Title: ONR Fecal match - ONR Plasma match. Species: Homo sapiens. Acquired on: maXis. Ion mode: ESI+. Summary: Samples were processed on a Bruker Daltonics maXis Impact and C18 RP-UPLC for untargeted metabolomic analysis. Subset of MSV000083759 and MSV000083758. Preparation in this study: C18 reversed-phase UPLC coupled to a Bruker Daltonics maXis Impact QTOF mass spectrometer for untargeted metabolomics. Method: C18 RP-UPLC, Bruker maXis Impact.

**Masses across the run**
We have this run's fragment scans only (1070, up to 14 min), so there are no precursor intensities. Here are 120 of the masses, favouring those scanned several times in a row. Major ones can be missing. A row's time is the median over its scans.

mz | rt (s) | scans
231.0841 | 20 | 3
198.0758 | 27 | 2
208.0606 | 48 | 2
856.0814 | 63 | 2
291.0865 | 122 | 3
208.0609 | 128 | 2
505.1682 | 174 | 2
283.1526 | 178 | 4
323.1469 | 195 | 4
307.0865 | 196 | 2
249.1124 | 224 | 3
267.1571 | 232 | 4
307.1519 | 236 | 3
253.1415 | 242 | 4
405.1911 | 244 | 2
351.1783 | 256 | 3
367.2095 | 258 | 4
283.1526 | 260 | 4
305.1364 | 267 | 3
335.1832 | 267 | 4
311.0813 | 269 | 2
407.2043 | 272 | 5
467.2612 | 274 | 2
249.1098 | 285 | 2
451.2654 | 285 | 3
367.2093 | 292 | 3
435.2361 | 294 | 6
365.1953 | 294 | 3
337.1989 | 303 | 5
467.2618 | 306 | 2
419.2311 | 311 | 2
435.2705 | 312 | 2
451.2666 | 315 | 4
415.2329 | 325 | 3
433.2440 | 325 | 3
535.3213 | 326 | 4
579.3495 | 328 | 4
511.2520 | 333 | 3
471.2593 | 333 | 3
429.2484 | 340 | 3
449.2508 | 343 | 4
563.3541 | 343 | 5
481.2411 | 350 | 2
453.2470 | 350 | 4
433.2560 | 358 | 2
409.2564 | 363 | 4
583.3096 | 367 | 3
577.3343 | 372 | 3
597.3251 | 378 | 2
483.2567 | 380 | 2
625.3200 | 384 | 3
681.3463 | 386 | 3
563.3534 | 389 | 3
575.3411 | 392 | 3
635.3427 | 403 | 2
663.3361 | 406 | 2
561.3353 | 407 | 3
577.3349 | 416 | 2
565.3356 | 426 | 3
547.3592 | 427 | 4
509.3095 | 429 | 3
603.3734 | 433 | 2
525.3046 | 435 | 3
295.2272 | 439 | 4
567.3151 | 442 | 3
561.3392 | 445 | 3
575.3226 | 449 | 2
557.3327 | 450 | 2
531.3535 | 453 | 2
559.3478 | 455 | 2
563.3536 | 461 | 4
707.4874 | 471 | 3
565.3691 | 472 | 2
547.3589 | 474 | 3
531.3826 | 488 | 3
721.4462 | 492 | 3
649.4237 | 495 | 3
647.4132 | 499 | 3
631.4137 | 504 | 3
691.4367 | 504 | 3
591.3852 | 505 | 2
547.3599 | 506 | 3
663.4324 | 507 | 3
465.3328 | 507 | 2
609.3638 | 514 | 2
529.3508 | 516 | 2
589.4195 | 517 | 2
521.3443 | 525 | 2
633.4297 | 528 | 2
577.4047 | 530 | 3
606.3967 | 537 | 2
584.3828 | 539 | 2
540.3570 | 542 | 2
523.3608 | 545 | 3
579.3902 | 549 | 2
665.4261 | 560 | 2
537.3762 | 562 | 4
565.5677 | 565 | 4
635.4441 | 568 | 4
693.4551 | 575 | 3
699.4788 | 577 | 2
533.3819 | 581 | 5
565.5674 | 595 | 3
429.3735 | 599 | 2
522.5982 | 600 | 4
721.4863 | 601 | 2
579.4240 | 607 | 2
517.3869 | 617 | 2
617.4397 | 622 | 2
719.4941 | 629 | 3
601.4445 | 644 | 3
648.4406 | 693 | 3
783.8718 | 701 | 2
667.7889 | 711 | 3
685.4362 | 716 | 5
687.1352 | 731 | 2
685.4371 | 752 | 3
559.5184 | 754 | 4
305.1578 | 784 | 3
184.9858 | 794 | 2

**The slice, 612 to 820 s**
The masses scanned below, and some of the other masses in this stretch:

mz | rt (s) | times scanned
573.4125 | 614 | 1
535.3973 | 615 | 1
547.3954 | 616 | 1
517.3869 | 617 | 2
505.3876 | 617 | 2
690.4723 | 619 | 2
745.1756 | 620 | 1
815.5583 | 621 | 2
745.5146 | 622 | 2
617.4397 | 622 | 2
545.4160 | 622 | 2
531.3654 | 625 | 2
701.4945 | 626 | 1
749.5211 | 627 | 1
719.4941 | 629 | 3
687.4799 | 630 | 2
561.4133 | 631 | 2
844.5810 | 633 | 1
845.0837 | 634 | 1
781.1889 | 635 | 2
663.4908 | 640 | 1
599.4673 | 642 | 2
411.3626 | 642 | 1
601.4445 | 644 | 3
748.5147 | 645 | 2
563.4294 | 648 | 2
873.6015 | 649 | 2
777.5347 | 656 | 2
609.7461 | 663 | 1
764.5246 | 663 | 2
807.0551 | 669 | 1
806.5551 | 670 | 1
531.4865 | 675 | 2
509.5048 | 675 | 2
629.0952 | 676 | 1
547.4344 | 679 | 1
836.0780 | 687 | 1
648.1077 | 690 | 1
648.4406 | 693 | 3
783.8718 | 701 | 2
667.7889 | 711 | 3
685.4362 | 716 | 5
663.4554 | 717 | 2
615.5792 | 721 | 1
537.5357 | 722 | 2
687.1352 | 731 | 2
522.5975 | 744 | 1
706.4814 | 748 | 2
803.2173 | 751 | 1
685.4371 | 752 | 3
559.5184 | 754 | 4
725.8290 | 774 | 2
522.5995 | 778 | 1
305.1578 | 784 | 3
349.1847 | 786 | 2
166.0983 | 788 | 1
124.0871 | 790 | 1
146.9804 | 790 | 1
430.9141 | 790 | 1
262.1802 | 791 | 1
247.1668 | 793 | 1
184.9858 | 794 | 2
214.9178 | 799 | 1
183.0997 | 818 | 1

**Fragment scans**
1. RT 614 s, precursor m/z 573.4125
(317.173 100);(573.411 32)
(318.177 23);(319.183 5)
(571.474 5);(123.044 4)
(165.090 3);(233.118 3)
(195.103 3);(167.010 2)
C33H58NaO6+; most likely C33H58O6 as [M+Na]+. No structure assigned.
Assigned peaks: m/z 573.411 C33H58NaO6+ (precursor) | m/z 317.173 C17H26NaO4+

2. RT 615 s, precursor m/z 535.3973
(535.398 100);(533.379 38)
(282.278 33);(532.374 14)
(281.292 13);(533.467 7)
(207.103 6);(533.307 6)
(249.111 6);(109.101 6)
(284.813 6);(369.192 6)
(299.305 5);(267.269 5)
Best ion formula, uncertain: C30H56NaO6+. Another ion of the same compound would help confirm this.

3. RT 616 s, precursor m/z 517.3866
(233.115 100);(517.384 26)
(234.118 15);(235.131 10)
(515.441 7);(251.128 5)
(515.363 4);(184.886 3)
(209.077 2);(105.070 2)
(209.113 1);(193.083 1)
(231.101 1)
C30H54NaO5+; most likely C30H54O5 as [M+Na]+. No structure assigned.
Assigned peaks: m/z 517.384 C30H54NaO5+ (precursor) | m/z 251.128 C14H19O4+ | m/z 235.131 C12H20NaO3+ | m/z 233.115 C12H18NaO3+

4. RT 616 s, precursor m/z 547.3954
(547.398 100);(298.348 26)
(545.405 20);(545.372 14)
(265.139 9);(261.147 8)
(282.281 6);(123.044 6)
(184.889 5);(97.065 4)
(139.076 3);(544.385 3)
Low-mass fragments fit 123.044 C7H7O2+, 97.065 C6H9O+.

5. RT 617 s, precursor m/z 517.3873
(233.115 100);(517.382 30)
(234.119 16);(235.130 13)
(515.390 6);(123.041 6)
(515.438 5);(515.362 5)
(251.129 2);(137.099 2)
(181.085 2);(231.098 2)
C30H54NaO5+; most likely C30H54O5 as [M+Na]+. No structure assigned.
Assigned peaks: m/z 517.382 C30H54NaO5+ (precursor) | m/z 235.130 C12H20NaO3+ | m/z 233.115 C12H18NaO3+ | m/z 123.041 C5H8NaO2+

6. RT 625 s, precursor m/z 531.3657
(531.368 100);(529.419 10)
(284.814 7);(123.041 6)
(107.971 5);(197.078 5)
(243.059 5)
Best ion formula, uncertain: C30H52NaO6+.

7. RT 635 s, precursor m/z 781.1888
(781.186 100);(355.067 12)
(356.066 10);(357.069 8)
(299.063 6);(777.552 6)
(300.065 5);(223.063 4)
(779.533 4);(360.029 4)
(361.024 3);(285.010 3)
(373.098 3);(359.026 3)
Reads as siloxane background ion.

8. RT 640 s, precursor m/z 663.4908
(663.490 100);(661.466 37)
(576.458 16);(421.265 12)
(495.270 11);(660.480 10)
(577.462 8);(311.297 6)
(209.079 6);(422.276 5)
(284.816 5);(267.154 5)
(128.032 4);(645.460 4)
Best ion formula, uncertain: C36H68N2NaO7+. A better scan would help confirm this.

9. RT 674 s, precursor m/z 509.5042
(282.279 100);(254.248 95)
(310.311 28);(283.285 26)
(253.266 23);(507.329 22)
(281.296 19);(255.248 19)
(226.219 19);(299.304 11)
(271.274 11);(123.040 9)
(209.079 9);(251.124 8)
Tentative formulas, best first: C32H65N2O2+, score 0.56. Top candidate: [M+H]+ of C32H64N2O2. If C32H65N2O2+: fragments: 310.311 C20H40NO+, 282.279 C18H36NO+, 281.296 C18H37N2+, 271.274 C16H35N2O+, 254.248 C16H32NO+.

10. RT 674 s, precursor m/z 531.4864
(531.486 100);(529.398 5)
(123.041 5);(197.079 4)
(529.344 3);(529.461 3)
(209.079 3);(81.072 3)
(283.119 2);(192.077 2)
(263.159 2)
The ion is C32H64N2NaO2+. Another ion of the same compound would help confirm this.

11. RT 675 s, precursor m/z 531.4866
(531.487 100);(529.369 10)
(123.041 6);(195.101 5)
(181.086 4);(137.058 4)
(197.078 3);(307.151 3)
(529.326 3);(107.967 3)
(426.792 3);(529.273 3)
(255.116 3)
The ion is C32H64N2NaO2+. Another ion of the same compound would help confirm this.

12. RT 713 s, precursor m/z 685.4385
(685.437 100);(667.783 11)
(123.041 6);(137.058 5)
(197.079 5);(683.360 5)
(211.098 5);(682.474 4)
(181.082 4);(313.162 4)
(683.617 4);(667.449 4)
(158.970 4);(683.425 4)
Best ion formula, uncertain: C42H63NaO4P+. Another ion of the same compound would help confirm this.

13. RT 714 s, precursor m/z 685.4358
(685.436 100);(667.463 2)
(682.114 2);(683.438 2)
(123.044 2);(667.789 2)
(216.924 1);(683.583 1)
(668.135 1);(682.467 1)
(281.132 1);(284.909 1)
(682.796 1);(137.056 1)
The ion is C42H63NaO4P+. Another ion of the same compound would help confirm this.

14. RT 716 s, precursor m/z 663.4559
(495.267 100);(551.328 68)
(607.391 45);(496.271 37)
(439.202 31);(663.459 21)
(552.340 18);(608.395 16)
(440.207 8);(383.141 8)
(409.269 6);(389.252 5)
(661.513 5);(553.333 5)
[M+H]+ of Tris(2,4-di-tert-butylphenyl)phosphate (C42H63O4P); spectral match. CC(C)(C)c1ccc(OP(=O)(Oc2ccc(C(C)(C)C)cc2C(C)(C)C)Oc2ccc(C(C)(C)C)cc2C(C)(C)C)c(C(C)(C)C)c1. Compound class: Organic phosphoric acids and derivatives.
Assigned peaks: m/z 663.459 C42H64O4P+ (precursor) | m/z 607.391 C38H56O4P+ (C4H8 lost) | m/z 551.328 C34H48O4P+ | m/z 495.267 C30H40O4P+ | m/z 383.141 C22H24O4P+

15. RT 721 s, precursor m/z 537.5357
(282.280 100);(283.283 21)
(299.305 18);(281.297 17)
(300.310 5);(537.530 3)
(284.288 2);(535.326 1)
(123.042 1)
[M+H]+ of C34H68N2O2; a weak lead is N-[2-(hexadecanoylamino)ethyl]hexadecanamide, CCCCCCCCCCCCCCCC(=O)NCCNC(=O)CCCCCCCCCCCCCCC or something close to it. Class: Fatty Acyls.
Assigned peaks: m/z 537.530 C34H69N2O2+ (precursor) | m/z 299.305 C18H39N2O+ | m/z 282.280 C18H36NO+

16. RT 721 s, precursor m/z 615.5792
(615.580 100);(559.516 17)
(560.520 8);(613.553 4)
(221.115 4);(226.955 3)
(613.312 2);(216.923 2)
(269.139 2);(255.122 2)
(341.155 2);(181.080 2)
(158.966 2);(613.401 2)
Reads as inorganic or metal-containing ion. A better scan would help confirm this.

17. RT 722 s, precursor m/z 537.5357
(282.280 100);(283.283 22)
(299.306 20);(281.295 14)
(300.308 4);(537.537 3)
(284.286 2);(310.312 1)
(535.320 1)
[M+H]+ of C34H68N2O2; a weak lead is N-[2-(hexadecanoylamino)ethyl]hexadecanamide, CCCCCCCCCCCCCCCC(=O)NCCNC(=O)CCCCCCCCCCCCCCC or something close to it. Class: Fatty Acyls.
Assigned peaks: m/z 537.537 C34H69N2O2+ (precursor) | m/z 299.306 C18H39N2O+ | m/z 282.280 C18H36NO+ | m/z 281.295 C18H37N2+

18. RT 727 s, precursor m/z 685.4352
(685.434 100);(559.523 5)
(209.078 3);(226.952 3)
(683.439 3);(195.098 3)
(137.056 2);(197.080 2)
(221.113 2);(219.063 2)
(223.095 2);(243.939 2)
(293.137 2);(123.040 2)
Appears at about the same time as scan 14, and the two masses fit one molecule, C42H63O4P, as [M+H]+ there and [M+Na]+ here. So this ion is probably C42H63NaO4P+.

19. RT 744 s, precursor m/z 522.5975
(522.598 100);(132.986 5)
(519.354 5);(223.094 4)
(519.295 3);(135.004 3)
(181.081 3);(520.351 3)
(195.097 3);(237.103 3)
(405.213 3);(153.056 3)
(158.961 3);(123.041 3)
Best ion formula, uncertain: C36H76N+.

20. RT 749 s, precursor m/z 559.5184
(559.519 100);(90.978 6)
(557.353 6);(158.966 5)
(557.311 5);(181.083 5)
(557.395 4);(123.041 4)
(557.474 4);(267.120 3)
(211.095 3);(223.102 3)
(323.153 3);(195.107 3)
Reads as inorganic or metal-containing ion. A better scan would help confirm this.

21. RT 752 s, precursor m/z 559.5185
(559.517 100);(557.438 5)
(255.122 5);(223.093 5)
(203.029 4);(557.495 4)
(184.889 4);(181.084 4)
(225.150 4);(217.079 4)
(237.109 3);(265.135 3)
Reads as inorganic or metal-containing ion. A better scan would help confirm this.

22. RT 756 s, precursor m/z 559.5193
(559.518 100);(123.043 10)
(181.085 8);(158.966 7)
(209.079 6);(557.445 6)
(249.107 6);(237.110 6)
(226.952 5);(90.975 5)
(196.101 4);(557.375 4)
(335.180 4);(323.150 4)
Reads as inorganic or metal-containing ion. A better scan would help confirm this.

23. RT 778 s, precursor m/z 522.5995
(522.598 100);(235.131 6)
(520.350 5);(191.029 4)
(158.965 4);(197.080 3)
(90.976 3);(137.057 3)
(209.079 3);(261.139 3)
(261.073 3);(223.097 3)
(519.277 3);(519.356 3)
Reads as inorganic or metal-containing ion. A better scan would help confirm this.

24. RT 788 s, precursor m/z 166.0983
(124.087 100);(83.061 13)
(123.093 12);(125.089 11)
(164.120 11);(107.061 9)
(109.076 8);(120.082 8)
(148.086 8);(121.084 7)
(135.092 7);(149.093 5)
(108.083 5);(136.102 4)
Mass differences fit HNCO to 123.093. Low-mass fragments fit 109.076 C6H9N2+, 107.061 C6H7N2+, 83.061 C4H7N2+.

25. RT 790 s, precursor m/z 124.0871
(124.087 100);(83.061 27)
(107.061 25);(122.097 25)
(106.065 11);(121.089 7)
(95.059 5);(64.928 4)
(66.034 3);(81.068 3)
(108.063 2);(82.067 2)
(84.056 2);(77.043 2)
The ion is C6H10N3+. Class: Diazines.
Assigned peaks: m/z 124.087 C6H10N3+ (precursor) | m/z 107.061 C6H7N2+ (NH3 lost) | m/z 84.056 C3H6N3+ (C3H4 lost) | m/z 83.061 C4H7N2+ (C2H3N lost) | m/z 66.034 C4H4N+ (C2H6N2 lost)

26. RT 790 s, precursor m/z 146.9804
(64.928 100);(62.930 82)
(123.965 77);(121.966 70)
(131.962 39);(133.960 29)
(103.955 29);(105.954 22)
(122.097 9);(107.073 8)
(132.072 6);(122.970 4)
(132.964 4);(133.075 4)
Reads as inorganic or metal-containing ion.

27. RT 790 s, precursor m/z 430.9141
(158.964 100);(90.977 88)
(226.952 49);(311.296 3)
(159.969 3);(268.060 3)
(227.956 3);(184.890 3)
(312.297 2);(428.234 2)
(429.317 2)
Reads as salt cluster ion.

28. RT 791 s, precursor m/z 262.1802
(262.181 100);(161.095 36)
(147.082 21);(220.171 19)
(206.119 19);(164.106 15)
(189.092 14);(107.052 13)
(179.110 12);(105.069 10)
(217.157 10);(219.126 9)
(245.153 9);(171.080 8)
The ion is C16H24NO2+. A better scan would help confirm this.

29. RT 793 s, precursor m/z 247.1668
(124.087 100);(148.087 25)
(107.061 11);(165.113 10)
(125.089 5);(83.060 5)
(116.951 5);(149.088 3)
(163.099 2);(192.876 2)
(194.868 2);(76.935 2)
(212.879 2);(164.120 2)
Best ion formula, uncertain: C12H19N6+.
Assigned peaks: m/z 165.113 C8H13N4+ (C4H6N2 lost) | m/z 148.087 C8H10N3+ (C4H9N3 lost) | m/z 124.087 C6H10N3+ | m/z 107.061 C6H7N2+ | m/z 83.060 C4H7N2+

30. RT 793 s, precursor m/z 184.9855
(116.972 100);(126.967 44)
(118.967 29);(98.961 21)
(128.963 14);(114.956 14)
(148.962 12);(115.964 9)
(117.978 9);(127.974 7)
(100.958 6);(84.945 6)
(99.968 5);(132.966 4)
Reads as inorganic or metal-containing ion.

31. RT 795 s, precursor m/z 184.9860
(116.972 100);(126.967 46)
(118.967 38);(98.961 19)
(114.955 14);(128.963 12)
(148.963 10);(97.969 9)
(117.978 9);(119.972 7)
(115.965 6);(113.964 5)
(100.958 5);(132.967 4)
Reads as inorganic or metal-containing ion.

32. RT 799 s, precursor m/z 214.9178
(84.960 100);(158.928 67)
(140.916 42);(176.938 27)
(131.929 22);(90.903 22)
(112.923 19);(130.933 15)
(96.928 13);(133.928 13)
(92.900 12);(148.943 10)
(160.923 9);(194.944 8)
Reads as inorganic or metal-containing ion.

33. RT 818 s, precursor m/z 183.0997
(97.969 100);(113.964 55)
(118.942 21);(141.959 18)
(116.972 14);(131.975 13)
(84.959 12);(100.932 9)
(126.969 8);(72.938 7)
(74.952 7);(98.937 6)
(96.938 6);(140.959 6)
Reads as inorganic or metal-containing ion.

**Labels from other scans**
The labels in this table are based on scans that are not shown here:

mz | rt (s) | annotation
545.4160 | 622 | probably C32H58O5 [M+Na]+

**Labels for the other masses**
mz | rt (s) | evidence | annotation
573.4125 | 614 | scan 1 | probably C33H58O6 [M+Na]+
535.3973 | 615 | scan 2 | tentatively C30H56NaO6+
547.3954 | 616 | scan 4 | unlabelled
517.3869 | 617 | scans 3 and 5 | probably C30H54O5 [M+Na]+
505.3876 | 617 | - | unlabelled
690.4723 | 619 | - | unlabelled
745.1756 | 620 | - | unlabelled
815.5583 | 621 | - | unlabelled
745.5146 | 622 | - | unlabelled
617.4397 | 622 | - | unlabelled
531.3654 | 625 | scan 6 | tentatively C30H52NaO6+
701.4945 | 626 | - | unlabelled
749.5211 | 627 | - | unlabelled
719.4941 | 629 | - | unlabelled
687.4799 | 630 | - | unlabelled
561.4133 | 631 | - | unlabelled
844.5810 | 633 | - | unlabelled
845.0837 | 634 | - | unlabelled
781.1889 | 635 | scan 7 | probably a siloxane background ion
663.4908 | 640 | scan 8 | tentatively C36H68N2NaO7+
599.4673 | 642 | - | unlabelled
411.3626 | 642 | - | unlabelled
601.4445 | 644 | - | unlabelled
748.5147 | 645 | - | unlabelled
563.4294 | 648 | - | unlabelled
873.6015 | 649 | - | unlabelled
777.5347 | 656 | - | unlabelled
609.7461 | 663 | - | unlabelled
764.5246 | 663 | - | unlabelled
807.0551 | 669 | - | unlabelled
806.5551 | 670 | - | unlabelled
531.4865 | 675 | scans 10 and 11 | probably C32H64N2NaO2+
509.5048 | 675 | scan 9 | unlabelled
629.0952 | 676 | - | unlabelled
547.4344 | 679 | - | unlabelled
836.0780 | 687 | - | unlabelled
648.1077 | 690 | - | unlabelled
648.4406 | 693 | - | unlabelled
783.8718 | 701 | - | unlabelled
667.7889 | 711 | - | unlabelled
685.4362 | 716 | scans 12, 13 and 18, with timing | probably [M+Na]+ of the molecule that gives 663.4554 (putatively Tris(2,4-di-tert-butylphenyl)phosphate), usually a lab contaminant
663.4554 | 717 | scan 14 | putatively Tris(2,4-di-tert-butylphenyl)phosphate, C42H63O4P [M+H]+, usually a lab contaminant
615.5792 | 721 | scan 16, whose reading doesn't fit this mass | unlabelled
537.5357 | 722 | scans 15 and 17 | tentatively N-[2-(hexadecanoylamino)ethyl]hexadecanamide or an isomer, C34H68N2O2 [M+H]+, usually a lab contaminant
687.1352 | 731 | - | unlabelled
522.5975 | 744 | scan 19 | tentatively C36H76N+
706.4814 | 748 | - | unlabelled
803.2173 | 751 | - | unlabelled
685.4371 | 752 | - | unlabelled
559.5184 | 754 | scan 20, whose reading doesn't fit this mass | unlabelled
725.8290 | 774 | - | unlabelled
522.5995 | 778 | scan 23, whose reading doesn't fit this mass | unlabelled
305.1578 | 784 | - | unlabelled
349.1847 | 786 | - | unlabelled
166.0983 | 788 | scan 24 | unlabelled
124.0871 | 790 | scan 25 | C6H10N3+
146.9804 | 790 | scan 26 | probably an inorganic or metal-containing ion
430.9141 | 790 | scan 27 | probably a salt cluster ion
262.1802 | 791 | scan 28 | probably C16H24NO2+
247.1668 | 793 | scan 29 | tentatively C12H19N6+
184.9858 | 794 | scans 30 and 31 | probably an inorganic or metal-containing ion
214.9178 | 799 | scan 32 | probably an inorganic or metal-containing ion
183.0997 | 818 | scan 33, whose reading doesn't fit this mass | unlabelled

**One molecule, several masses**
- At 717 s, 2 masses probably come from one molecule, putatively Tris(2,4-di-tert-butylphenyl)phosphate (C42H63O4P), usually a lab contaminant: 663.4554 [M+H]+ and 685.4362 [M+Na]+.